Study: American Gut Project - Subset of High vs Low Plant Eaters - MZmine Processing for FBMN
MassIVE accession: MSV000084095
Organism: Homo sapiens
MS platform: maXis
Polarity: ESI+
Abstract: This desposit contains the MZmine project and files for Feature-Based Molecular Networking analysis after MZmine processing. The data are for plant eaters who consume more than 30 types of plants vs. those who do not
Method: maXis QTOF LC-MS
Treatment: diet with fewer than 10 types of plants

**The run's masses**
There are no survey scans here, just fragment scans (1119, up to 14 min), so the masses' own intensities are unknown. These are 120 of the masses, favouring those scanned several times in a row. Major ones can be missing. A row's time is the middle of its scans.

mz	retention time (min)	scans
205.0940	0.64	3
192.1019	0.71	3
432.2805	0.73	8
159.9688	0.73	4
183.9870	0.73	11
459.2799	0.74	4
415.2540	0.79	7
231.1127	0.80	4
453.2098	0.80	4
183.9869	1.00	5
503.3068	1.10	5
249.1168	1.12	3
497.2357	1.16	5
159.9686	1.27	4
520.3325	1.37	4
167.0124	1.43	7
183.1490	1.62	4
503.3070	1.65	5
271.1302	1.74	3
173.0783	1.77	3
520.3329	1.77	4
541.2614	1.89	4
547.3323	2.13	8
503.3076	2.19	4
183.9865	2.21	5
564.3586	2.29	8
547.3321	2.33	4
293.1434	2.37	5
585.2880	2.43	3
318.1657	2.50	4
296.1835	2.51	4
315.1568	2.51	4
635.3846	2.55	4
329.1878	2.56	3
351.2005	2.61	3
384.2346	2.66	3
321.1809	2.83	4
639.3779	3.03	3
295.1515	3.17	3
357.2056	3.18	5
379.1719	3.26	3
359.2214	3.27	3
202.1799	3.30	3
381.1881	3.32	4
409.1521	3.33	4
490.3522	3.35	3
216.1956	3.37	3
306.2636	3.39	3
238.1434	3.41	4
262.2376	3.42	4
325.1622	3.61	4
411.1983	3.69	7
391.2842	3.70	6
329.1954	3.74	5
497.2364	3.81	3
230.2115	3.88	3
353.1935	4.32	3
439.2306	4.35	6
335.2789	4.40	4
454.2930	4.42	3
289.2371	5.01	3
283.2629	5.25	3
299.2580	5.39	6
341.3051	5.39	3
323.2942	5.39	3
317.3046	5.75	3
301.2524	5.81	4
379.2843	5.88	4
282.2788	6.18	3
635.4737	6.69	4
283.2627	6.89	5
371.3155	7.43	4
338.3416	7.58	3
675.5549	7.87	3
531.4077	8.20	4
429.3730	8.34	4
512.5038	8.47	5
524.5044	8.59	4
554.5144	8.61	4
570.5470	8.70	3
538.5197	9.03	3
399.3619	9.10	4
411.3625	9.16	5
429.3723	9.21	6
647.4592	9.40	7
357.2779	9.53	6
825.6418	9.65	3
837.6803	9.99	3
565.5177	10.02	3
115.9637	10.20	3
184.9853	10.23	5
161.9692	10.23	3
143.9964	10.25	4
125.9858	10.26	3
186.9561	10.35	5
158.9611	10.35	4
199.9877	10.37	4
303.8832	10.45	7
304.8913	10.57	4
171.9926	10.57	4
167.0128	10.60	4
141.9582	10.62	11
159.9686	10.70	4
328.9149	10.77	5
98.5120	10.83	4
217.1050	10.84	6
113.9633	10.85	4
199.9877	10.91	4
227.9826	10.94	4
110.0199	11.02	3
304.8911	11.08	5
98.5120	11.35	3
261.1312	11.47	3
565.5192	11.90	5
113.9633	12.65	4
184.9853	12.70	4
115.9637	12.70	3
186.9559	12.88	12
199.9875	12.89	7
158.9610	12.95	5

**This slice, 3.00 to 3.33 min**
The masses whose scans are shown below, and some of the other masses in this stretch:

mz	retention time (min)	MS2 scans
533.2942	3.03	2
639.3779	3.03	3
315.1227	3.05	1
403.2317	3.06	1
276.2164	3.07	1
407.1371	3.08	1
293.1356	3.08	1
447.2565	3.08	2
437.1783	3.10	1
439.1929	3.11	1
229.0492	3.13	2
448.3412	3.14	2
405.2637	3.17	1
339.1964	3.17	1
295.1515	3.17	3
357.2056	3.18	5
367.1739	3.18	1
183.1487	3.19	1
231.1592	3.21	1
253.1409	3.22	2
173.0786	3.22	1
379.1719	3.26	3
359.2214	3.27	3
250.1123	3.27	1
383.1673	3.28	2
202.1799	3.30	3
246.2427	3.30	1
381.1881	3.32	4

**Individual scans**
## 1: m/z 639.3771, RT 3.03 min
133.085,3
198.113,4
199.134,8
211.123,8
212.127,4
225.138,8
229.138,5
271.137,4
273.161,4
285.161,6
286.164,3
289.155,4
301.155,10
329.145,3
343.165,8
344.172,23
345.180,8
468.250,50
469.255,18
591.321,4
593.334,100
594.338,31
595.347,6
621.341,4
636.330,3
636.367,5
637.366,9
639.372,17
Ion C35H51N4O7+, likely [M+H]+ of C35H50N4O7; structure open. Class: Tetrapyrroles and derivatives.
Fragment ions:
639.372 = precursor
595.347 = C33H47N4O6+ (C2H4O lost)
593.334 = C33H45N4O6+ (C2H6O lost)
345.180 = C19H25N2O4+
344.172 = C19H24N2O4+•
343.165 = C19H23N2O4+
301.155 = C17H21N2O3+
285.161 = C17H21N2O2+
225.138 = C15H17N2+
212.127 = C11H18NO3+
211.123 = C14H15N2+

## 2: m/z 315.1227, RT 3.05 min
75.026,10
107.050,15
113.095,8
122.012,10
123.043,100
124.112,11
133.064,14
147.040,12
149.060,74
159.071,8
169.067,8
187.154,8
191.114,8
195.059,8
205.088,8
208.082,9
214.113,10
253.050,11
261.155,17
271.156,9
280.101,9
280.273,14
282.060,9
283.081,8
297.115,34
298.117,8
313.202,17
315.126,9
Ion C18H19O5+, likely [M+H]+ of C18H18O5; structure open.
Fragment ions:
253.050 = C15H9O4+
149.060 = C9H9O2+
133.064 = C9H9O+
123.043 = C7H7O2+
113.095 = C7H13O+
Ranked candidates for C18H18O5 [M+H]+:
6'-Hydroxyenterolactone, O=C1OCC(Cc2cc(O)ccc2O)C1Cc1cccc(O)c1 (15%)
6-Hydroxyenterolactone, O=C1OCC(Cc2cccc(O)c2)C1Cc1cc(O)ccc1O (7%)
2-Hydroxyenterolactone, O=C1OCC(Cc2cccc(O)c2)C1Cc1cccc(O)c1O (6%)
2'-Hydroxyenterolactone, O=C1OCC(Cc2cccc(O)c2O)C1Cc1cccc(O)c1 (6%)
4'-Hydroxyenterolactone, O=C1OCC(Cc2ccc(O)c(O)c2)C1Cc1cccc(O)c1 (4%)
none of these (62%)

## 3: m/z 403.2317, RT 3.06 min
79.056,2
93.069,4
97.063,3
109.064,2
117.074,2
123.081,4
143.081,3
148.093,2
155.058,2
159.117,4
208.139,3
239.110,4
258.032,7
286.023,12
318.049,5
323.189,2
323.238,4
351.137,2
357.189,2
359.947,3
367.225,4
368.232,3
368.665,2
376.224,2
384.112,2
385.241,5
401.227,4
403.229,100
Mass differences fit C2H6O to 357.189. Low-mass fragments fit 159.117 C12H15+, 143.081 C6H11N2O2+, 93.069 C7H9+.

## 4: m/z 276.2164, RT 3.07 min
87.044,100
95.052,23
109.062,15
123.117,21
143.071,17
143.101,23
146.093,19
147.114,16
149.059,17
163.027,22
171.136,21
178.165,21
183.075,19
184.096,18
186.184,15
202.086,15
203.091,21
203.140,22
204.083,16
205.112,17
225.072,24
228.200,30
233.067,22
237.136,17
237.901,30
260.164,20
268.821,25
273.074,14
Low-mass fragments fit 87.044 C4H7O2+.

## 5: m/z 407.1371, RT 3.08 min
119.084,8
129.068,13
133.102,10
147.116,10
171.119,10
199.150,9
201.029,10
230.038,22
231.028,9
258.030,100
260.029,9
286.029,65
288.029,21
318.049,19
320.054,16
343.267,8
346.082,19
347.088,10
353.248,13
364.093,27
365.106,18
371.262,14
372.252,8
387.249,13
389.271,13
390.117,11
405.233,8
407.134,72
[M+H]+ of C20H23ClN2O5; probably Amlodipine metabolite M9, CCOC(=O)c1c(COCCN)nc(C)c(C(=O)OC)c1-c1ccccc1Cl or a near isomer.

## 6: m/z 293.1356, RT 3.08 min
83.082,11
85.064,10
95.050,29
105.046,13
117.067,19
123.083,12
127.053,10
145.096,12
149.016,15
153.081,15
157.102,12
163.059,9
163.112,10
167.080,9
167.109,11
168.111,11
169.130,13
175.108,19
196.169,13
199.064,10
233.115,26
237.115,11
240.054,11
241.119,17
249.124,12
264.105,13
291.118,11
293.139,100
Mass differences fit C2H4O2 to 233.115. Low-mass fragments fit 163.112 C11H15O+, 127.053 C10H7+, 95.050 C6H7O+.

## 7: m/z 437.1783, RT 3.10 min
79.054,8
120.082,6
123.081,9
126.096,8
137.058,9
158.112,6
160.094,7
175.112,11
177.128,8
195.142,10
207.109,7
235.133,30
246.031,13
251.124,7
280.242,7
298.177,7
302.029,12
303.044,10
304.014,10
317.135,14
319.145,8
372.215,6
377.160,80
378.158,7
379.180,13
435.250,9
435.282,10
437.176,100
Ion formula probably C20H30NaO9+.
Fragment ions:
437.176 = precursor
377.160 = C20H25O7+
317.135 = C16H22NaO5+
251.124 = C12H20NaO4+
235.133 = C14H19O3+
177.128 = C12H17O+
175.112 = C12H15O+
123.081 = C8H11O+
79.054 = C6H7+

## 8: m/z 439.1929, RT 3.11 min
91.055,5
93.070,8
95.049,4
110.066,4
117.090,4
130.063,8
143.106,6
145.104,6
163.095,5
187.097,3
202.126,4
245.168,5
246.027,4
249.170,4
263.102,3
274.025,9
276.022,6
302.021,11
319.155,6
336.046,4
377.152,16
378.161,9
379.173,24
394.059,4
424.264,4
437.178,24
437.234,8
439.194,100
Composition C20H32NaO9+; not identified further. This scan alone may not settle the call.

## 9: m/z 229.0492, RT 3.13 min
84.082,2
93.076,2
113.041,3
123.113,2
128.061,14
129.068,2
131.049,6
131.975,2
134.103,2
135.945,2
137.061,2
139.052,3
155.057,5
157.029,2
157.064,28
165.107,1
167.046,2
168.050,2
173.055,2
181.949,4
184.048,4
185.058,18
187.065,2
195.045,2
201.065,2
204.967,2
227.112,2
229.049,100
Ion C13H9O4+, likely [M+H]+ of C13H8O4; structure open.
Fragment ions:
229.049 = precursor
157.064 = C11H9O+ (C2O3 lost)
131.049 = C9H7O+ (C4H2O3 lost)
128.061 = C10H8+•
Ranked candidates for C13H8O4 [M+H]+:
Urolithin, O=c1oc2cc(O)ccc2c2ccc(O)cc12 (35%)
10-methylpyrano[2,3-f]chromene-4,8-dione, Cc1cc(=O)oc2ccc3c(=O)ccoc3c12 (5%)
none of these (60%)

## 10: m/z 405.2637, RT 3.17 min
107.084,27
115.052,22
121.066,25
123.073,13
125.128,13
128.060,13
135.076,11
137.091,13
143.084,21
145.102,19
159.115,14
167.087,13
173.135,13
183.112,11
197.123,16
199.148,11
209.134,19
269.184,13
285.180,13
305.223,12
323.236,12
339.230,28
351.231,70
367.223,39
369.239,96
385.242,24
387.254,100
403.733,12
Composition C24H37O5+; not identified further.

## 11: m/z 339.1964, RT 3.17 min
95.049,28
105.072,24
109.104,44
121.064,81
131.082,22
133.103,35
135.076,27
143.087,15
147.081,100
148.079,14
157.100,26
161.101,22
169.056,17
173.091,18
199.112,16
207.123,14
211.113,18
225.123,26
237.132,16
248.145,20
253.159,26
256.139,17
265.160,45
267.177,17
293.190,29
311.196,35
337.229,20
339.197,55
Ion formula probably C22H27O3+.

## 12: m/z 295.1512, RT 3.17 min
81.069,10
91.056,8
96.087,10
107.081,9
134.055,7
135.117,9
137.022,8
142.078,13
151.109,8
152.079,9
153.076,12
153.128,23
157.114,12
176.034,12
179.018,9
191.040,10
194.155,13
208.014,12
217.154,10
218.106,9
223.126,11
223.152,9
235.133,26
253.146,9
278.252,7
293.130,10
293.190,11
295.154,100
Low-mass fragments fit 135.117 C10H15+, 107.081 C3H11N2O2+, 81.069 C6H9+.

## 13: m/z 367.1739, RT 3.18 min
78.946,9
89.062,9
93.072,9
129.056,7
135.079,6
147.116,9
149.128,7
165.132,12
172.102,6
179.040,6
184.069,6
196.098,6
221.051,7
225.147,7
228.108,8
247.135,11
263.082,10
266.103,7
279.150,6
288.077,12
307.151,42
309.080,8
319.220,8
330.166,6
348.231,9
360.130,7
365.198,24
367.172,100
Ion formula probably C17H28NaO7+. This scan alone may not settle the call.

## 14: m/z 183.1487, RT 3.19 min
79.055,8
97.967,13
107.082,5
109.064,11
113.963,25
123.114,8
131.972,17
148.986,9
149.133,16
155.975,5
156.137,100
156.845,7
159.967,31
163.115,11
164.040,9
Ion C10H19N2O+, likely [M+H]+ of C10H18N2O; structure open.

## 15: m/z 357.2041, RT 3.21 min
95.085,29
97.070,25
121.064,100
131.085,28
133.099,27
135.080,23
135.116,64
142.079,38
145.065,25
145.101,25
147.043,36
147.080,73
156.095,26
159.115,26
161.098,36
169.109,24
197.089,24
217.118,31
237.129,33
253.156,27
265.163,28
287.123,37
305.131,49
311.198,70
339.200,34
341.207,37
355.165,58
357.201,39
Composition C22H29O4+; not identified further. This scan alone may not settle the call. Some main peaks are unassigned, so the spectrum may be mixed.

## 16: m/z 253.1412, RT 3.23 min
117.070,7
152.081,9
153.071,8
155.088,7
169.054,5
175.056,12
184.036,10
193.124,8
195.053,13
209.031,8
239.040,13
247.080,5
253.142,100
Composition C12H22NaO4+; not identified further. Another ion of the same compound would help confirm this.

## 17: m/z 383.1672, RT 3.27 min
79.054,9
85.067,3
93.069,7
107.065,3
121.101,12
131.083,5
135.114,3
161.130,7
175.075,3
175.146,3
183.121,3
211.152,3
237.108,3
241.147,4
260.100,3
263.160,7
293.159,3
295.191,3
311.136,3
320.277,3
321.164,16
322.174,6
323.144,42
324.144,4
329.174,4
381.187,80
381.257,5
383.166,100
Ion C17H28NaO8+, likely [M+Na]+ of C17H28O8; structure open.

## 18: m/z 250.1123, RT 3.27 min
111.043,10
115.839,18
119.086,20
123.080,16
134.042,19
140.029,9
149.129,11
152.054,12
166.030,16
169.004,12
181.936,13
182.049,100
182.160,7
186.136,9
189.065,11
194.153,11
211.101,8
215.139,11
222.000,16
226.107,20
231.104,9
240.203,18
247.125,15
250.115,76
Mass differences fit C5H8 to 182.049. Low-mass fragments fit 119.086 C9H11+.

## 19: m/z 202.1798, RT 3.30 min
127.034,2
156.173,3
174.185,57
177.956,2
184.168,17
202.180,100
Ion C11H24NO2+, likely [M+H]+ of C11H23NO2; structure open. This scan alone may not settle the call.
Fragment ions:
202.180 = precursor
184.168 = C11H22NO+ (H2O lost)
174.185 = C10H24NO+ (CO lost)

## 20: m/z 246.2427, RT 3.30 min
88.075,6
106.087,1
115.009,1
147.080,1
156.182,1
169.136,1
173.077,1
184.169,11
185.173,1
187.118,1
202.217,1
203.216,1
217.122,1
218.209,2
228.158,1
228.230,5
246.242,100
Ion C14H32NO2+, likely [M+H]+ of C14H31NO2; structure open. This scan alone may not settle the call.
Fragment ions:
246.242 = precursor
202.217 = C12H28NO+ (C2H4O lost)
184.169 = C11H22NO+
88.075 = C4H10NO+
Ranked candidates:
2-[decyl(2-hydroxyethyl)amino]ethanol, CCCCCCCCCCN(CCO)CCO as [M+H]+ (31%)
Myristic acid, CCCCCCCCCCCCCC(=O)O as [M+NH4]+ (9%)
none of these (60%)

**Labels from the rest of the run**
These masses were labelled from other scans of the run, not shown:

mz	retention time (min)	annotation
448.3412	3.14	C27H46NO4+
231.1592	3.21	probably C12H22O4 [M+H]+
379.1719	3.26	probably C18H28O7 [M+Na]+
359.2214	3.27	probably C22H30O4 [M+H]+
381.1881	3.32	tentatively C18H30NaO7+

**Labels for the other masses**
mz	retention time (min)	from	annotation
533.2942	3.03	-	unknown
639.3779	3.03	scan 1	probably C35H50N4O7 [M+H]+
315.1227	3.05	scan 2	probably C18H18O5 [M+H]+
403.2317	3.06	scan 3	unknown
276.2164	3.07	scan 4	unknown
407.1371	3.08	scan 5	likely Amlodipine metabolite M9 or an isomer, C20H23ClN2O5 [M+H]+
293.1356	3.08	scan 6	unknown
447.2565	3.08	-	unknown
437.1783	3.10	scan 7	tentatively C20H30NaO9+
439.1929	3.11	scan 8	probably C20H32NaO9+
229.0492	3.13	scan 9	probably C13H8O4 [M+H]+
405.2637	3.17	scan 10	probably C24H37O5+
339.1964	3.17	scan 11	tentatively C22H27O3+
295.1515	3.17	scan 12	unknown
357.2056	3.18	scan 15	probably C22H29O4+ (the spectrum may be mixed)
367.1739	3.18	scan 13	tentatively C17H28NaO7+
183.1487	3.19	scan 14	probably C10H18N2O [M+H]+
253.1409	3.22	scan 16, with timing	probably [M+Na]+ of the molecule that gives 231.1592 (C12H22O4)
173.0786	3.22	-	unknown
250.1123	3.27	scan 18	unknown
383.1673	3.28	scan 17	probably C17H28O8 [M+Na]+
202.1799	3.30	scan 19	probably C11H23NO2 [M+H]+
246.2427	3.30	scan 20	probably C14H31NO2 [M+H]+

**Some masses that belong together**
- At 3.21 min, 2 masses probably come from one molecule, C12H22O4: 231.1592 [M+H]+ and 253.1409 [M+Na]+.